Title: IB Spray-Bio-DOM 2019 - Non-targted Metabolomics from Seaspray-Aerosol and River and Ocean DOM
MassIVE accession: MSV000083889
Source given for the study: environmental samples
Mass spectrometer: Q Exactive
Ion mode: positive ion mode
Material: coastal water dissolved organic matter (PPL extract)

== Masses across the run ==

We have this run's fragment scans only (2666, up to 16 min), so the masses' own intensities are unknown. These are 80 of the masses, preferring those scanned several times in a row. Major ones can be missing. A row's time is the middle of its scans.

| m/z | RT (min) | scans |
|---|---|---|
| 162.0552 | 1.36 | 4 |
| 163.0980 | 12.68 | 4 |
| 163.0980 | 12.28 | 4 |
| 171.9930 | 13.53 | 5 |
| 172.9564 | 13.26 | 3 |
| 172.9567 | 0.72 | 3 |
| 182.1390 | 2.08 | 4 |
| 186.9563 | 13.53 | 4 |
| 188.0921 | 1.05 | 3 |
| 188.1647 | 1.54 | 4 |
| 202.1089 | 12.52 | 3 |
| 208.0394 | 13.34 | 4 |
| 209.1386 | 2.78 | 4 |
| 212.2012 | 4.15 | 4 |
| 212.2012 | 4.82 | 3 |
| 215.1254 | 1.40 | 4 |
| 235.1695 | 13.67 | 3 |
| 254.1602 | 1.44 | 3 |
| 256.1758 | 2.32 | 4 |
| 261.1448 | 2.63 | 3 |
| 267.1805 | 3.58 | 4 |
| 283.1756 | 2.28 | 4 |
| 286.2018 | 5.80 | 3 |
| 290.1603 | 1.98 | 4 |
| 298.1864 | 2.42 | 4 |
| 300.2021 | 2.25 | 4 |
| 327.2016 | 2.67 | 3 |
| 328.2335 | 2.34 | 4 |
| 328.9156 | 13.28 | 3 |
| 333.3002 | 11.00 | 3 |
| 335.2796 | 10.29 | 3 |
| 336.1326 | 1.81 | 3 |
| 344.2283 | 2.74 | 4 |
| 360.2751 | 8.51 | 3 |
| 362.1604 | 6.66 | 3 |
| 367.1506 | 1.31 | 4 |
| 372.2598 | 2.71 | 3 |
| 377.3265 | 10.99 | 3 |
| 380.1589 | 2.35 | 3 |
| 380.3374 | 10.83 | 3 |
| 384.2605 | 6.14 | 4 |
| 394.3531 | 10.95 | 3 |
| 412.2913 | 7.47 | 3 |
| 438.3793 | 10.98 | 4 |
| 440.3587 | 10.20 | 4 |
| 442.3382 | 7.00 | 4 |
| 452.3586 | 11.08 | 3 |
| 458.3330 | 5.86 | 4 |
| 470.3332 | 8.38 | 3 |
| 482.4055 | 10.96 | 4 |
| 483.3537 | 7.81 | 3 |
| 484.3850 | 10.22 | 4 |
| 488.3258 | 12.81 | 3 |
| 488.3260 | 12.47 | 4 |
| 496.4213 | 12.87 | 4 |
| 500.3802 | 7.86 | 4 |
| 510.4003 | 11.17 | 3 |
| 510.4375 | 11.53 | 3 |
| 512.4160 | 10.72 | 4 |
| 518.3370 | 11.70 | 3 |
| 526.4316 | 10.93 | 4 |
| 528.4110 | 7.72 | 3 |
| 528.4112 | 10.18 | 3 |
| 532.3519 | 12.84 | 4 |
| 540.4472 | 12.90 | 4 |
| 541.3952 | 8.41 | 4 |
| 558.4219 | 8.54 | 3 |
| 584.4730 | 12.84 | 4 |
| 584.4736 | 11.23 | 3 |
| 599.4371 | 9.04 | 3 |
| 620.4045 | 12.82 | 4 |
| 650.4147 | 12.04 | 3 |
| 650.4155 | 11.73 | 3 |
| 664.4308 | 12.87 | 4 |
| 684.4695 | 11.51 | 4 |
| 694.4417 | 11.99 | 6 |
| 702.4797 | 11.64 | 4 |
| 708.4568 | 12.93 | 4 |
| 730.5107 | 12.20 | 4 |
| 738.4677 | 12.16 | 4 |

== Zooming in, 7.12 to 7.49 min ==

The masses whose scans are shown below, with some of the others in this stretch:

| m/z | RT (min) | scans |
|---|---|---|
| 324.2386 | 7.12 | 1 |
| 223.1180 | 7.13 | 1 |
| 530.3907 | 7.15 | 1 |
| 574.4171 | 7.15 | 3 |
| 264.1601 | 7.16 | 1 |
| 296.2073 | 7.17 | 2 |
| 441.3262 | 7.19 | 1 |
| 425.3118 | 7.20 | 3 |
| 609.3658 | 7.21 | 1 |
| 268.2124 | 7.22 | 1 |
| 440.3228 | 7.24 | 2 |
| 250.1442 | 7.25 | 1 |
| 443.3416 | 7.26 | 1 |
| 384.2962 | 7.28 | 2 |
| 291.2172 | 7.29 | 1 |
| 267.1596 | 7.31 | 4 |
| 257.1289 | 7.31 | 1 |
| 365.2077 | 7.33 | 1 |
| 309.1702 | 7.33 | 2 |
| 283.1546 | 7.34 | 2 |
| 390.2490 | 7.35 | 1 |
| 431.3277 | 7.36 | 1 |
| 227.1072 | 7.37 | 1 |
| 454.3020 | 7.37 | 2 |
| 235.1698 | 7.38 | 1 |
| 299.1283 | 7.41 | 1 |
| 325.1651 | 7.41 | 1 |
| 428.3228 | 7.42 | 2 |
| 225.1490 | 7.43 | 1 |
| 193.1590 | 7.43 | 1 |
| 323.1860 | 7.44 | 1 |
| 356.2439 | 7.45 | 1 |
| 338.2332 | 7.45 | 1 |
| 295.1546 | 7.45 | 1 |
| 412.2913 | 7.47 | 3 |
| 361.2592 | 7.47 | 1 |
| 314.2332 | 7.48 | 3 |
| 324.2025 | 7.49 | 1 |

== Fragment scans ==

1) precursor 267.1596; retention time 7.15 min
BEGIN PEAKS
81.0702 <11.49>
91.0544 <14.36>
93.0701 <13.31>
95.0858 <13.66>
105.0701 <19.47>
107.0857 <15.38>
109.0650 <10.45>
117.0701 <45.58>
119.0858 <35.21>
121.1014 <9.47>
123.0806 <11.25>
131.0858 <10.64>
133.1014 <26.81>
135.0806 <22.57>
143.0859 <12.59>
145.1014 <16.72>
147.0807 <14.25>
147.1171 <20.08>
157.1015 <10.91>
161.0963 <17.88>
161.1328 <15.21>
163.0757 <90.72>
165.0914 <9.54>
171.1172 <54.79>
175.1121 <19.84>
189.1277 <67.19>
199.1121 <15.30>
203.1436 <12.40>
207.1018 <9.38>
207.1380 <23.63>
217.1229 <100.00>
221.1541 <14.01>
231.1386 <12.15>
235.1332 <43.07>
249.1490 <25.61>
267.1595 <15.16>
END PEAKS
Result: Ion formula C15H23O4+; adduct and structure open.
Fragment ions:
  267.1595: precursor
  249.1490: C15H21O3+ (loss of H2O)
  235.1332: C14H19O3+ (loss of CH4O)
  231.1386: C15H19O2+ (loss of 2 H2O)
  221.1541: C14H21O2+ (loss of CH2O2)
  217.1229: C14H17O2+
  207.1380: C13H19O2+ (loss of C2H4O2)
  207.1018: C12H15O3+ (loss of C3H8O)
  203.1436: C14H19O+ (loss of CH2O2 + H2O)
  199.1121: C14H15O+
  189.1277: C13H17O+ (loss of C2H6O3)
  175.1121: C12H15O+ (loss of C3H8O3)
  171.1172: C13H15+
  165.0914: C10H13O2+
  163.0757: C10H11O2+
  161.1328: C12H17+
  161.0963: C11H13O+
  157.1015: C12H13+
  147.1171: C11H15+
  147.0807: C10H11O+
  145.1014: C11H13+
  143.0859: C11H11+
  135.0806: C9H11O+
  133.1014: C10H13+
  131.0858: C10H11+
  123.0806: C8H11O+
  121.1014: C9H13+
  119.0858: C9H11+
  117.0701: C9H9+
  109.0650: C7H9O+
  107.0857: C8H11+
  105.0701: C8H9+
  95.0858: C7H11+
  93.0701: C7H9+
  91.0544: C7H7+
  81.0702: C6H9+

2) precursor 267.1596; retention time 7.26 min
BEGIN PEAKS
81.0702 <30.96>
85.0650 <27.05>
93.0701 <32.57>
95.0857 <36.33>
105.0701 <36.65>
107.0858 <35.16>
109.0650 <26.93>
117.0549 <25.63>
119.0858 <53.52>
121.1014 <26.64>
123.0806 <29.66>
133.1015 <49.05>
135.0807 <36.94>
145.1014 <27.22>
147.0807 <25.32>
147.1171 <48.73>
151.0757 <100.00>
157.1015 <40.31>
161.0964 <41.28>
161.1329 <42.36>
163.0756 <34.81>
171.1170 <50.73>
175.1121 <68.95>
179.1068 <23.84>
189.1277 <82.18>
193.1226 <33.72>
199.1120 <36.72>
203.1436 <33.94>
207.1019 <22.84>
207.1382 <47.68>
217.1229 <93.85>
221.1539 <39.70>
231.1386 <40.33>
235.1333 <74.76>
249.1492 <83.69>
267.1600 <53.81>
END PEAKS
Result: Ion formula C15H23O4+; adduct and structure open.
Fragment ions:
  267.1600: precursor
  249.1492: C15H21O3+ (loss of H2O)
  235.1333: C14H19O3+ (loss of CH4O)
  231.1386: C15H19O2+ (loss of 2 H2O)
  221.1539: C14H21O2+ (loss of CH2O2)
  217.1229: C14H17O2+
  207.1382: C13H19O2+ (loss of C2H4O2)
  207.1019: C12H15O3+ (loss of C3H8O)
  203.1436: C14H19O+ (loss of CH2O2 + H2O)
  199.1120: C14H15O+
  193.1226: C12H17O2+ (loss of C3H6O2)
  189.1277: C13H17O+ (loss of C2H6O3)
  179.1068: C11H15O2+ (loss of C4H8O2)
  175.1121: C12H15O+ (loss of C3H8O3)
  171.1170: C13H15+
  163.0756: C10H11O2+
  161.1329: C12H17+
  161.0964: C11H13O+
  157.1015: C12H13+
  151.0757: C9H11O2+
  147.1171: C11H15+
  147.0807: C10H11O+
  145.1014: C11H13+
  135.0807: C9H11O+
  133.1015: C10H13+
  123.0806: C8H11O+
  121.1014: C9H13+
  119.0858: C9H11+
  117.0549: C5H9O3+
  109.0650: C7H9O+
  107.0858: C8H11+
  105.0701: C8H9+
  95.0857: C7H11+
  93.0701: C7H9+
  85.0650: C5H9O+
  81.0702: C6H9+

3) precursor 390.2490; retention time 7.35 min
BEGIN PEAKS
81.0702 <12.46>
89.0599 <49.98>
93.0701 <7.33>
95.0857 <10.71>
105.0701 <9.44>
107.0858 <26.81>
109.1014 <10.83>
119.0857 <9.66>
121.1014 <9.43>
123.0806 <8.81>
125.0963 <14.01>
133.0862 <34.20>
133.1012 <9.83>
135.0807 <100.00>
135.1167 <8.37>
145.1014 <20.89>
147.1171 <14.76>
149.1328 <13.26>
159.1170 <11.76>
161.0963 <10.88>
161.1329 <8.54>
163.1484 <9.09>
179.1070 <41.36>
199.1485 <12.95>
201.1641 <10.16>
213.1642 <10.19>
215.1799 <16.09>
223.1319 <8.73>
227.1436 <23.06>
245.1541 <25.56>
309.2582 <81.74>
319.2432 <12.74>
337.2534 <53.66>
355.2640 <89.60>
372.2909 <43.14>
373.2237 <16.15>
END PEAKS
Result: Ion C19H36NO7+, likely [M+NH4]+ of C19H32O7; structure open. This scan alone may not settle the call.
Possible structures for C19H32O7 [M+NH4]+ (probability):
  Cc1ccc(OCCOCCOCCOCCOCCOCCO)cc1 (in silico): 8%
  Cc1cccc(OCCOCCOCCOCCOCCOCCO)c1 (in silico): 3%
  something else: 89%
Fragment ions:
  373.2237: C19H33O7+ (loss of NH3)
  245.1541: C16H21O2+
  227.1436: C16H19O+
  215.1799: C16H23+
  213.1642: C16H21+
  201.1641: C15H21+
  199.1485: C15H19+
  179.1070: C11H15O2+
  163.1484: C12H19+
  161.1329: C12H17+
  161.0963: C11H13O+
  159.1170: C12H15+
  149.1328: C11H17+
  147.1171: C11H15+
  145.1014: C11H13+
  135.1167: C10H15+
  135.0807: C9H11O+
  133.1012: C10H13+
  133.0862: C6H13O3+
  125.0963: C8H13O+
  123.0806: C8H11O+
  121.1014: C9H13+
  119.0857: C9H11+
  109.1014: C8H13+
  107.0858: C8H11+
  105.0701: C8H9+
  95.0857: C7H11+
  93.0701: C7H9+
  89.0599: C4H9O2+
  81.0702: C6H9+

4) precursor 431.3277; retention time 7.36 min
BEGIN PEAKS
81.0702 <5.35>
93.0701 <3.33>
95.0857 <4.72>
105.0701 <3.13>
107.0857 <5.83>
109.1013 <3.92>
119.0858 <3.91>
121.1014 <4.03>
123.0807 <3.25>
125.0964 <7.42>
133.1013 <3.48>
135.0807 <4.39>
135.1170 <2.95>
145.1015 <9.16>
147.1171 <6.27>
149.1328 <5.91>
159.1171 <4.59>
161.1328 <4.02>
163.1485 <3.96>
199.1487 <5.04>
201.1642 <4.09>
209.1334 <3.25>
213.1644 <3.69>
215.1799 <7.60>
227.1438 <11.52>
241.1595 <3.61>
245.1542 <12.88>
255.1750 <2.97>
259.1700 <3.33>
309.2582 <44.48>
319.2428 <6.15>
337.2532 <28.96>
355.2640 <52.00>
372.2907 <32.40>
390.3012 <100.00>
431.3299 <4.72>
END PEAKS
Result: Best ion formula, uncertain: C26H43N2O3+. This ion alone may not settle the call.
Fragment ions:
  431.3299: precursor
  390.3012: C24H40NO3+ (loss of C2H3N)
  372.2907: C24H38NO2+ (loss of C2H5NO)
  355.2640: C24H35O2+ (loss of C2H8N2O)
  337.2532: C24H33O+
  319.2428: C24H31+
  309.2582: C23H33+
  245.1542: C16H21O2+
  227.1438: C16H19O+
  215.1799: C16H23+
  201.1642: C15H21+
  199.1487: C15H19+
  161.1328: C12H17+
  159.1171: C12H15+
  149.1328: C11H17+
  147.1171: C11H15+
  145.1015: C11H13+
  135.0807: C9H11O+
  125.0964: C8H13O+
  121.1014: C9H13+
  107.0857: C8H11+
  95.0857: C7H11+
  81.0702: C6H9+

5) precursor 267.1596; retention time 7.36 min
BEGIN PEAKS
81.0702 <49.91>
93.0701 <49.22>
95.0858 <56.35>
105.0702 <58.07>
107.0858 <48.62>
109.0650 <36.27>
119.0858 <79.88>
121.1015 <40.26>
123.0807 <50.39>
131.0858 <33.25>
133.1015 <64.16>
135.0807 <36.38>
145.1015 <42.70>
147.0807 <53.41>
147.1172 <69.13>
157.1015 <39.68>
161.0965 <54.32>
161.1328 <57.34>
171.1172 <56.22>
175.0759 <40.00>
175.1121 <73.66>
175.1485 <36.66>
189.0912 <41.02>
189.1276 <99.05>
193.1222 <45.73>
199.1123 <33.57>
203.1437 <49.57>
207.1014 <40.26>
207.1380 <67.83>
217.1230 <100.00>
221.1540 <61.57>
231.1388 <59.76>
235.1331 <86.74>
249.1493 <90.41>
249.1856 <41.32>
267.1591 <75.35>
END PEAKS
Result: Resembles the [M+H]+ spectrum of parthenolide (C=C1C(=O)OC2C1CCC(C)=CCCC1(C)OC21, m/z 249.1485); the precursor differs by +H2O. Ion formula C15H23O4+. The scaffold is a hypothesis.
Fragment ions:
  267.1591: precursor
  249.1493: C15H21O3+ (loss of H2O)
  231.1388: C15H19O2+ (loss of 2 H2O)
  221.1540: C14H21O2+ (loss of CH2O2)
  207.1380: C13H19O2+ (loss of C2H4O2)
  207.1014: C12H15O3+ (loss of C3H8O)
  203.1437: C14H19O+ (loss of CH2O2 + H2O)
  193.1222: C12H17O2+ (loss of C3H6O2)
  189.1276: C13H17O+ (loss of C2H6O3)
  189.0912: C12H13O2+
  175.1485: C13H19+ (loss of C2H4O4)
  175.1121: C12H15O+ (loss of C3H8O3)
  171.1172: C13H15+
  161.1328: C12H17+
  161.0965: C11H13O+
  157.1015: C12H13+
  147.1172: C11H15+
  147.0807: C10H11O+
  145.1015: C11H13+
  135.0807: C9H11O+
  133.1015: C10H13+
  131.0858: C10H11+
  123.0807: C8H11O+
  121.1015: C9H13+
  119.0858: C9H11+
  109.0650: C7H9O+
  107.0858: C8H11+
  105.0702: C8H9+
  95.0858: C7H11+
  93.0701: C7H9+
  81.0702: C6H9+

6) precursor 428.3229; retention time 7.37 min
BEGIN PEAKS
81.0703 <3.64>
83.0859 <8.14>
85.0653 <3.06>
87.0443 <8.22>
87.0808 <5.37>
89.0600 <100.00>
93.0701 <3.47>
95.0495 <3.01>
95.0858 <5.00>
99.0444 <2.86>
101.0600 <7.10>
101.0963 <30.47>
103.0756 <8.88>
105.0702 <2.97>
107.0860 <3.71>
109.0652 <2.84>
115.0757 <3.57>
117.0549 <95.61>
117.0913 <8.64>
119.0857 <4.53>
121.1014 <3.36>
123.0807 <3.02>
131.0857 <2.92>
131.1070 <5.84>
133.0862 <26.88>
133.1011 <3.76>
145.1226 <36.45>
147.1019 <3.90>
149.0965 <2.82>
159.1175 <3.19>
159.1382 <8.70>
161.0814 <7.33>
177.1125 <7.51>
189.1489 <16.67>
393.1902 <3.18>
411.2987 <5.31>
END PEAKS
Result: Ion C20H46NO8+, likely [M+NH4]+ of C20H42O8; structure open. Class: Organooxygen compounds.
Fragment ions:
  189.1489: C10H21O3+
  177.1125: C8H17O4+
  161.0814: C7H13O4+
  159.1382: C9H19O2+
  145.1226: C8H17O2+
  133.0862: C6H13O3+
  131.1070: C7H15O2+
  119.0857: C9H11+
  117.0913: C6H13O2+
  117.0549: C5H9O3+
  103.0756: C5H11O2+
  101.0963: C6H13O+
  101.0600: C5H9O2+
  95.0858: C7H11+
  89.0600: C4H9O2+
  87.0808: C5H11O+
  87.0443: C4H7O2+
  83.0859: C6H11+

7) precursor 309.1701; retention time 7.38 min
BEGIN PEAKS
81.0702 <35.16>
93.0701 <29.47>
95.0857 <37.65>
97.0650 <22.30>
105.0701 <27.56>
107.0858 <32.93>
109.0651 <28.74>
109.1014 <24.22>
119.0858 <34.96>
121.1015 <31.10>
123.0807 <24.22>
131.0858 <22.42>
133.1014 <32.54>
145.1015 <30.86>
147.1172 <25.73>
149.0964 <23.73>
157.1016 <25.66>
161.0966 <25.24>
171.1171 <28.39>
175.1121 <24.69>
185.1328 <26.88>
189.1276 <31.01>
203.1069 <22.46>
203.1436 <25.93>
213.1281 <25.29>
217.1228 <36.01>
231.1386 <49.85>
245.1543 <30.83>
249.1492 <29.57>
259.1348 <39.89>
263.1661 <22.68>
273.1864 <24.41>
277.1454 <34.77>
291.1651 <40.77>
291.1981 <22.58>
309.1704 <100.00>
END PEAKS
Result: Ion formula C17H25O5+; adduct and structure open.
Fragment ions:
  309.1704: precursor
  249.1492: C15H21O3+ (loss of C2H4O2)
  245.1543: C16H21O2+ (loss of CH2O2 + H2O)
  231.1386: C15H19O2+ (loss of C2H6O3)
  217.1228: C14H17O2+ (loss of C3H8O3)
  213.1281: C15H17O+
  203.1436: C14H19O+
  203.1069: C13H15O2+
  189.1276: C13H17O+
  185.1328: C14H17+
  175.1121: C12H15O+
  171.1171: C13H15+
  161.0966: C11H13O+
  157.1016: C12H13+
  149.0964: C10H13O+
  147.1172: C11H15+
  145.1015: C11H13+
  133.1014: C10H13+
  131.0858: C10H11+
  123.0807: C8H11O+
  121.1015: C9H13+
  119.0858: C9H11+
  109.1014: C8H13+
  109.0651: C7H9O+
  107.0858: C8H11+
  105.0701: C8H9+
  97.0650: C6H9O+
  95.0857: C7H11+
  93.0701: C7H9+
  81.0702: C6H9+

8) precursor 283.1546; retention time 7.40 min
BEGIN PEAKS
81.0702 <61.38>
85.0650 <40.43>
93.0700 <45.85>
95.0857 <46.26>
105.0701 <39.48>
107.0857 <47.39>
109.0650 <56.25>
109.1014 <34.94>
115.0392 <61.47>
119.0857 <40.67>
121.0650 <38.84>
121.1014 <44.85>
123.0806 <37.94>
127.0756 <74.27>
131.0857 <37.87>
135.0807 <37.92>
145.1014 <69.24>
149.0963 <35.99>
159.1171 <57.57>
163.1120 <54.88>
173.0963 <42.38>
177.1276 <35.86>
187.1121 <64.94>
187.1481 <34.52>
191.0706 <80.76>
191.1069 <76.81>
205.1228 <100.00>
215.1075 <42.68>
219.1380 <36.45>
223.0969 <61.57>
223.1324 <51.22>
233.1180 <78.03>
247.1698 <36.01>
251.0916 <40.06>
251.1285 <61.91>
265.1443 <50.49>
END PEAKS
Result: Ion C15H23O5+, likely [M+H]+ of C15H22O5; structure open.
Fragment ions:
  265.1443: C15H21O4+ (loss of H2O)
  251.1285: C14H19O4+ (loss of CH4O)
  233.1180: C14H17O3+
  223.1324: C13H19O3+ (loss of C2H4O2)
  223.0969: C12H15O4+ (loss of C3H8O)
  219.1380: C14H19O2+ (loss of CH2O2 + H2O)
  215.1075: C14H15O2+
  205.1228: C13H17O2+ (loss of C2H6O3)
  191.1069: C12H15O2+ (loss of C3H8O3)
  187.1481: C14H19+ (loss of CH4O5)
  187.1121: C13H15O+
  177.1276: C12H17O+
  173.0963: C12H13O+
  163.1120: C11H15O+
  159.1171: C12H15+
  149.0963: C10H13O+
  145.1014: C11H13+
  135.0807: C9H11O+
  131.0857: C10H11+
  127.0756: C7H11O2+
  123.0806: C8H11O+
  121.1014: C9H13+
  121.0650: C8H9O+
  119.0857: C9H11+
  115.0392: C5H7O3+
  109.1014: C8H13+
  109.0650: C7H9O+
  107.0857: C8H11+
  105.0701: C8H9+
  95.0857: C7H11+
  93.0700: C7H9+
  85.0650: C5H9O+
  81.0702: C6H9+

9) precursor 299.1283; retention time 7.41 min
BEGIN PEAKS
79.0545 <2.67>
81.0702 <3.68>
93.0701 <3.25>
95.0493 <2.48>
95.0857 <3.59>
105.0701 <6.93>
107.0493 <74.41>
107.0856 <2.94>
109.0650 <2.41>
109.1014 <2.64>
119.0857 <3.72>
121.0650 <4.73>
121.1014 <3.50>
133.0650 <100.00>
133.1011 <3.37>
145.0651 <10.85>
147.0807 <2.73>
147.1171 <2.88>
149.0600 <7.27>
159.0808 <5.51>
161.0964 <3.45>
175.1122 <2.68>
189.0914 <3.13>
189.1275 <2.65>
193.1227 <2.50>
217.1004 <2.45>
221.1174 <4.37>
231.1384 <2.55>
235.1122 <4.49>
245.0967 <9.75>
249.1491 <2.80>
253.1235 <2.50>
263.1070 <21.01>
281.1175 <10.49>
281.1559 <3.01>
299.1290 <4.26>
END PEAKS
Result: [M+H]+, C18H18O4, O=C1OCC(Cc2cccc(O)c2)C1Cc1cccc(O)c1, Enterolactone [level 2].
Fragment ions:
  299.1290: precursor
  281.1175: C18H17O3+ (loss of H2O)
  263.1070: C18H15O2+ (loss of 2 H2O)
  253.1235: C17H17O2+ (loss of CH2O2)
  245.0967: C18H13O+ (loss of 3 H2O)
  235.1122: C17H15O+ (loss of CH2O2 + H2O)
  159.0808: C11H11O+
  149.0600: C9H9O2+
  147.0807: C10H11O+
  145.0651: C10H9O+
  133.0650: C9H9O+
  121.0650: C8H9O+
  109.0650: C7H9O+ (*Cc1cccc(O)c1)
  107.0493: C7H7O+ (*Cc1cccc(O)c1)
  105.0701: C8H9+
  79.0545: C6H7+

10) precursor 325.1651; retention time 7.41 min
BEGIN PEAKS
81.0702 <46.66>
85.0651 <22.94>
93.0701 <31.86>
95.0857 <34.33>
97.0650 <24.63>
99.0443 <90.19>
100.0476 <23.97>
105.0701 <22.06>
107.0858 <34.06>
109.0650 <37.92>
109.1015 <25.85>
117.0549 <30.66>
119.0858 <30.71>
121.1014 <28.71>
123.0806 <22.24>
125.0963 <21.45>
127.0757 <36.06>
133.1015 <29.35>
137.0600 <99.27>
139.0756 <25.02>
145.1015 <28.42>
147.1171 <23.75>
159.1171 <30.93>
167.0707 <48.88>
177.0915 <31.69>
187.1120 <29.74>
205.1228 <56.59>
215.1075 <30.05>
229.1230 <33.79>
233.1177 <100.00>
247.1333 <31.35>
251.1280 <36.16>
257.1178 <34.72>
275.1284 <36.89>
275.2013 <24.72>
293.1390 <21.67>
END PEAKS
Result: Ion C17H25O6+, likely [M+H]+ of C17H24O6; structure open.
Fragment ions:
  293.1390: C16H21O5+ (loss of CH4O)
  275.1284: C16H19O4+
  257.1178: C16H17O3+
  251.1280: C14H19O4+ (loss of C3H6O2)
  247.1333: C15H19O3+ (loss of C2H6O3)
  233.1177: C14H17O3+ (loss of C3H8O3)
  229.1230: C15H17O2+
  215.1075: C14H15O2+
  205.1228: C13H17O2+
  187.1120: C13H15O+
  177.0915: C11H13O2+
  167.0707: C9H11O3+
  159.1171: C12H15+
  147.1171: C11H15+
  145.1015: C11H13+
  139.0756: C8H11O2+
  137.0600: C8H9O2+
  133.1015: C10H13+
  127.0757: C7H11O2+
  125.0963: C8H13O+
  123.0806: C8H11O+
  121.1014: C9H13+
  119.0858: C9H11+
  117.0549: C5H9O3+
  109.1015: C8H13+
  109.0650: C7H9O+
  107.0858: C8H11+
  105.0701: C8H9+
  99.0443: C5H7O2+
  97.0650: C6H9O+
  95.0857: C7H11+
  93.0701: C7H9+
  85.0651: C5H9O+
  81.0702: C6H9+

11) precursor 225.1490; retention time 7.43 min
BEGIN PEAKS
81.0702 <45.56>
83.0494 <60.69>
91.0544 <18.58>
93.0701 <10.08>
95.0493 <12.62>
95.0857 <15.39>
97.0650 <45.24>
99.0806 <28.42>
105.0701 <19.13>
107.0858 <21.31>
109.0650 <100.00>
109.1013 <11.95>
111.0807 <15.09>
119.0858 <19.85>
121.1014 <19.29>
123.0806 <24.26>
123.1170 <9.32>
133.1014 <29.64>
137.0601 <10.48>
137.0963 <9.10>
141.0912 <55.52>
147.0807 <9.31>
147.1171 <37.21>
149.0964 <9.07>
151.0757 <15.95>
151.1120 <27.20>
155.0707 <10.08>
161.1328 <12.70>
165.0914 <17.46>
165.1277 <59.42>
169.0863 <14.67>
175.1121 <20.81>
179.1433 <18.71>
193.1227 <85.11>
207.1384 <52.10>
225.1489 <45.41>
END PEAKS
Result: Ion formula C13H21O3+; adduct and structure open.
Fragment ions:
  225.1489: precursor
  207.1384: C13H19O2+ (loss of H2O)
  193.1227: C12H17O2+ (loss of CH4O)
  179.1433: C12H19O+ (loss of CH2O2)
  175.1121: C12H15O+
  169.0863: C9H13O3+ (loss of C4H8)
  165.1277: C11H17O+ (loss of C2H4O2)
  165.0914: C10H13O2+ (loss of C3H8O)
  161.1328: C12H17+ (loss of CH2O2 + H2O)
  155.0707: C8H11O3+ (loss of C5H10)
  151.1120: C10H15O+ (loss of C3H6O2)
  151.0757: C9H11O2+ (loss of C4H10O)
  149.0964: C10H13O+ (loss of C3H8O2)
  147.1171: C11H15+ (loss of C2H6O3)
  147.0807: C10H11O+
  141.0912: C8H13O2+ (loss of C5H8O)
  137.0963: C9H13O+ (loss of C4H8O2)
  137.0601: C8H9O2+ (loss of C5H12O)
  133.1014: C10H13+ (loss of C3H8O3)
  123.1170: C9H15+
  123.0806: C8H11O+
  121.1014: C9H13+
  119.0858: C9H11+
  111.0807: C7H11O+
  109.1013: C8H13+
  109.0650: C7H9O+
  107.0858: C8H11+
  105.0701: C8H9+
  99.0806: C6H11O+
  97.0650: C6H9O+
  95.0857: C7H11+
  95.0493: C6H7O+
  93.0701: C7H9+
  91.0544: C7H7+
  83.0494: C5H7O+
  81.0702: C6H9+

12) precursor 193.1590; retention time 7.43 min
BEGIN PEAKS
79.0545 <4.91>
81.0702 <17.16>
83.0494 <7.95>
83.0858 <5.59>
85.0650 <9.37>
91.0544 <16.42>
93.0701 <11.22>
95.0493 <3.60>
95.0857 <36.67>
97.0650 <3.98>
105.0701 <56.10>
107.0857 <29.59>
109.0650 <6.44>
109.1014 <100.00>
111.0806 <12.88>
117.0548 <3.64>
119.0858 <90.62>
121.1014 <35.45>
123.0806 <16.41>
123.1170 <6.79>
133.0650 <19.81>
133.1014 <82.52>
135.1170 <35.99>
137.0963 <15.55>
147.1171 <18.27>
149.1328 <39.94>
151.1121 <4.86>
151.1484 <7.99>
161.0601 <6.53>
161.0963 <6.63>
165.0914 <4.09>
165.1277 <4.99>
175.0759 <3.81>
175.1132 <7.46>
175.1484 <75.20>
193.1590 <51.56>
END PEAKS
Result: Ion formula C13H21O+; adduct and structure open.
Fragment ions:
  193.1590: precursor
  175.1484: C13H19+ (loss of H2O)
  165.1277: C11H17O+ (loss of C2H4)
  151.1484: C11H19+ (loss of C2H2O)
  151.1121: C10H15O+ (loss of C3H6)
  149.1328: C11H17+ (loss of C2H4O)
  147.1171: C11H15+ (loss of C2H6O)
  137.0963: C9H13O+ (loss of C4H8)
  135.1170: C10H15+ (loss of C3H6O)
  133.1014: C10H13+ (loss of C3H8O)
  123.1170: C9H15+ (loss of C4H6O)
  123.0806: C8H11O+ (loss of C5H10)
  121.1014: C9H13+ (loss of C4H8O)
  119.0858: C9H11+ (loss of C4H10O)
  111.0806: C7H11O+ (loss of C6H10)
  109.1014: C8H13+ (loss of C5H8O)
  109.0650: C7H9O+ (loss of C6H12)
  107.0857: C8H11+ (loss of C5H10O)
  105.0701: C8H9+ (loss of C5H12O)
  95.0857: C7H11+ (loss of C6H10O)
  93.0701: C7H9+
  91.0544: C7H7+
  85.0650: C5H9O+
  83.0858: C6H11+
  83.0494: C5H7O+
  81.0702: C6H9+
  79.0545: C6H7+

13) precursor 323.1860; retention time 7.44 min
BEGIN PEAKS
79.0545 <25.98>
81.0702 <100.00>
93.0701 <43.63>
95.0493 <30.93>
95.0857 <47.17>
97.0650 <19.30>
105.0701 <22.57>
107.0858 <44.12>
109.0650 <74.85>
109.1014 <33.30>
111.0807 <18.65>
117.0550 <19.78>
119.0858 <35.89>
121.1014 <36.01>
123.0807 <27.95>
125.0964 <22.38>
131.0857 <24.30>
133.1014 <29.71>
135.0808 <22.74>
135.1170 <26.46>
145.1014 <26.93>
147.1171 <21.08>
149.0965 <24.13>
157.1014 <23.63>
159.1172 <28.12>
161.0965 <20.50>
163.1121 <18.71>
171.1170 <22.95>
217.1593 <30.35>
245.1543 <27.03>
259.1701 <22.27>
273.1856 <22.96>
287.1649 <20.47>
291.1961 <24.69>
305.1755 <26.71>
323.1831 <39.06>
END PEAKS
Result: Level 3: related to the [M+H-H2O]+ ion of Dihydroartemisinin, CC1CCC2C(C)C(O)OC3OC4(C)CCC1C32OO4, with +C3H4O (+56.0262 Da). Ion formula C18H27O5+. The scaffold is a hypothesis.
Fragment ions:
  323.1831: precursor
  305.1755: C18H25O4+ (loss of H2O)
  287.1649: C18H23O3+ (loss of 2 H2O)
  259.1701: C17H23O2+ (loss of CH2O2 + H2O)
  245.1543: C16H21O2+ (loss of C2H6O3)
  217.1593: C15H21O+
  171.1170: C13H15+
  163.1121: C11H15O+
  161.0965: C11H13O+
  157.1014: C12H13+
  149.0965: C10H13O+
  147.1171: C11H15+
  145.1014: C11H13+
  135.1170: C10H15+
  135.0808: C9H11O+
  133.1014: C10H13+
  131.0857: C10H11+
  125.0964: C8H13O+
  123.0807: C8H11O+
  121.1014: C9H13+
  119.0858: C9H11+
  111.0807: C7H11O+
  109.0650: C7H9O+
  107.0858: C8H11+
  105.0701: C8H9+
  97.0650: C6H9O+
  95.0857: C7H11+
  95.0493: C6H7O+
  93.0701: C7H9+
  81.0702: C6H9+
  79.0545: C6H7+

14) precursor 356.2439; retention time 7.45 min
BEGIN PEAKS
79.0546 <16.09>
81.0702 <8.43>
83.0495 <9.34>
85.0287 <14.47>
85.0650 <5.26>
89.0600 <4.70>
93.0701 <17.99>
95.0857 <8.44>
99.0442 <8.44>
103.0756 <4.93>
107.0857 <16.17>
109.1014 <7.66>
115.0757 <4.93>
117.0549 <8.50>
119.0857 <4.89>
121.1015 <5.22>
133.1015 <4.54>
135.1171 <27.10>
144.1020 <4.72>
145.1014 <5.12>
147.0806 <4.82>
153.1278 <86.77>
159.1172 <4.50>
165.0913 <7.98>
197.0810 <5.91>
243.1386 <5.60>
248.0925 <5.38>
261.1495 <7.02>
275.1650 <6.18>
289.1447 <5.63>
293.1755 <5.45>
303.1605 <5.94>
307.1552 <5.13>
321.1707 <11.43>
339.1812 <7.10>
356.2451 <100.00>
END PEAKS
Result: Ion formula C19H34NO5+; adduct and structure open.
Fragment ions:
  356.2451: precursor
  293.1755: C17H25O4+
  275.1650: C17H23O3+
  261.1495: C16H21O3+
  243.1386: C16H19O2+
  197.0810: C10H13O4+
  165.0913: C10H13O2+
  159.1172: C12H15+
  153.1278: C10H17O+
  147.0806: C10H11O+
  145.1014: C11H13+
  144.1020: C7H14NO2+
  135.1171: C10H15+
  133.1015: C10H13+
  121.1015: C9H13+
  119.0857: C9H11+
  117.0549: C5H9O3+
  115.0757: C6H11O2+
  109.1014: C8H13+
  107.0857: C8H11+
  103.0756: C5H11O2+
  99.0442: C5H7O2+
  95.0857: C7H11+
  93.0701: C7H9+
  85.0650: C5H9O+
  85.0287: C4H5O2+
  83.0495: C5H7O+
  81.0702: C6H9+
  79.0546: C6H7+

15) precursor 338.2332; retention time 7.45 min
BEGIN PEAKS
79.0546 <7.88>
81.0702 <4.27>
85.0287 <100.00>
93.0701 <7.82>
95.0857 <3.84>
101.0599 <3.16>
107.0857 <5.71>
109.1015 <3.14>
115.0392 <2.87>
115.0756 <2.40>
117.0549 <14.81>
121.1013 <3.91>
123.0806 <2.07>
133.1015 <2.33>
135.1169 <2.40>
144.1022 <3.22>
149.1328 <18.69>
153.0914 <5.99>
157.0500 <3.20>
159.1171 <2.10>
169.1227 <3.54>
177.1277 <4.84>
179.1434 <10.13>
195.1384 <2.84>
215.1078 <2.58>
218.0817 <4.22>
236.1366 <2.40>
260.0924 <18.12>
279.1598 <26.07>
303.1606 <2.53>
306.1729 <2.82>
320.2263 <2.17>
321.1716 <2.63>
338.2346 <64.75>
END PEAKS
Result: acylcarnitine; CAR 12:3; C19H31NO4; [M+H]+. Double-bond position and branching are not determined.
Fragment ions:
  338.2346: precursor
  279.1598: C16H23O4+ (loss of C3H9N)
  179.1434: C12H19O+
  177.1277: C12H17O+
  153.0914: C9H13O2+
  149.1328: C11H17+
  117.0549: C5H9O3+
  107.0857: C8H11+
  93.0701: C7H9+
  85.0287: C4H5O2+
  81.0702: C6H9+
  79.0546: C6H7+

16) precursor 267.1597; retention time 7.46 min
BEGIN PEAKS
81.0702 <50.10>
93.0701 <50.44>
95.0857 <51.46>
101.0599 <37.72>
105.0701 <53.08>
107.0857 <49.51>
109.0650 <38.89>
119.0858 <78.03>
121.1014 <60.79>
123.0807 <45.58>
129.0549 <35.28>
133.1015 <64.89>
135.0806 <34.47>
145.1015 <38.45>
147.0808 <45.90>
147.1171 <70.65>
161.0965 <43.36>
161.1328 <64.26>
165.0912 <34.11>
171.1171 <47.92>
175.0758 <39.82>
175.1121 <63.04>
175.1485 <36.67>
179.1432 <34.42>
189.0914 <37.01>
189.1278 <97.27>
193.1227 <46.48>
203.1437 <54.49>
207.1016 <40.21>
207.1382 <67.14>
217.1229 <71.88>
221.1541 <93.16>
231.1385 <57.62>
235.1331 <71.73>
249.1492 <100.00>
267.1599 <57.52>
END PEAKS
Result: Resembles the [M+H-H2O]+ spectrum of artemisinin (CC1CCC2C(C)C(=O)OC3OC4(C)CCC1C32OO4, m/z 265.1434); the precursor differs by +H2. Ion formula C15H23O4+. The link is tentative.
Fragment ions:
  267.1599: precursor
  249.1492: C15H21O3+ (loss of H2O)
  231.1385: C15H19O2+ (loss of 2 H2O)
  221.1541: C14H21O2+ (loss of CH2O2)
  207.1382: C13H19O2+ (loss of C2H4O2)
  207.1016: C12H15O3+ (loss of C3H8O)
  203.1437: C14H19O+ (loss of CH2O2 + H2O)
  193.1227: C12H17O2+ (loss of C3H6O2)
  189.1278: C13H17O+ (loss of C2H6O3)
  189.0914: C12H13O2+
  179.1432: C12H19O+ (loss of C3H4O3)
  175.1485: C13H19+ (loss of C2H4O4)
  175.1121: C12H15O+ (loss of C3H8O3)
  165.0912: C10H13O2+
  161.1328: C12H17+
  161.0965: C11H13O+
  147.1171: C11H15+
  147.0808: C10H11O+
  145.1015: C11H13+
  135.0806: C9H11O+
  133.1015: C10H13+
  123.0807: C8H11O+
  121.1014: C9H13+
  119.0858: C9H11+
  109.0650: C7H9O+
  107.0857: C8H11+
  105.0701: C8H9+
  101.0599: C5H9O2+
  95.0857: C7H11+
  93.0701: C7H9+
  81.0702: C6H9+

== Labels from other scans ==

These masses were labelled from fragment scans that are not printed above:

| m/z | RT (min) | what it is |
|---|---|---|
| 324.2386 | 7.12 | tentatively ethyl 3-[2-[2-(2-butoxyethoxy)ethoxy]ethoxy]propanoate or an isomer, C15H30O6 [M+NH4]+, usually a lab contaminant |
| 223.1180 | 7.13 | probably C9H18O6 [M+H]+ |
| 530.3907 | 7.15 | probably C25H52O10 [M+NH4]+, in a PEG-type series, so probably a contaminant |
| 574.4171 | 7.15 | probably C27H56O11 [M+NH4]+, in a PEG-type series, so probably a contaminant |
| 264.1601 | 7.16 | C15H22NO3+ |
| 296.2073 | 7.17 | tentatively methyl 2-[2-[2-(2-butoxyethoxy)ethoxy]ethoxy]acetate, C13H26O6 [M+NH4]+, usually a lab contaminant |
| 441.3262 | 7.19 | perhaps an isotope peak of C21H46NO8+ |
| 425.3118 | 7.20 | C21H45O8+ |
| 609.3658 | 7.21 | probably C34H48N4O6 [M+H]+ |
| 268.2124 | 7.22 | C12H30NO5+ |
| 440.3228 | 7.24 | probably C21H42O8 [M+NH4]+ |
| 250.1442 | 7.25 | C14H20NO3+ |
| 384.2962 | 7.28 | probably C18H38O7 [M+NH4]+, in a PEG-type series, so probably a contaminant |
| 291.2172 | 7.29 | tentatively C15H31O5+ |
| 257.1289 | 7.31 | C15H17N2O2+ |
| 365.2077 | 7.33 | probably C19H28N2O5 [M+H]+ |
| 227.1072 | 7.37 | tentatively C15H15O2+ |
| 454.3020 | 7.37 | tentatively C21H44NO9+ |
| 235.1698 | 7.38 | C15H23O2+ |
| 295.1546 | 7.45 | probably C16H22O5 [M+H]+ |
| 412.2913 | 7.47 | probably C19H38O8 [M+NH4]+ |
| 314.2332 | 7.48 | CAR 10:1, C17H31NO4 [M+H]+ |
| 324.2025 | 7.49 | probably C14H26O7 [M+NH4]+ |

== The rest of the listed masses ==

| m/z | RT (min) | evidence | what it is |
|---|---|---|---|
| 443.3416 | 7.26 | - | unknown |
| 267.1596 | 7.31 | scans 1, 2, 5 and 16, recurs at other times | C15H23O4+ (perhaps background, or a peak's tail) |
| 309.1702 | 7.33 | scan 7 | C17H25O5+ |
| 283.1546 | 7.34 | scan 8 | probably C15H22O5 [M+H]+ |
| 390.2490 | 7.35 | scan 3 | probably C19H32O7 [M+NH4]+ |
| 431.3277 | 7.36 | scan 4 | tentatively C26H43N2O3+ |
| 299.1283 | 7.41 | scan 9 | putatively Enterolactone, C18H18O4 [M+H]+ |
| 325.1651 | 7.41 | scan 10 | probably C17H24O6 [M+H]+ |
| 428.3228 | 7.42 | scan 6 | probably C20H42O8 [M+NH4]+, in a PEG-type series, so probably a contaminant |
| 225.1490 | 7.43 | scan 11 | C13H21O3+ |
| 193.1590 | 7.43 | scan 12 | C13H21O+ |
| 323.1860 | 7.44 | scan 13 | C18H27O5+ |
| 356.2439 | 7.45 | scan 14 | C19H34NO5+ |
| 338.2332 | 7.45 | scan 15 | CAR 12:3, C19H31NO4 [M+H]+ |
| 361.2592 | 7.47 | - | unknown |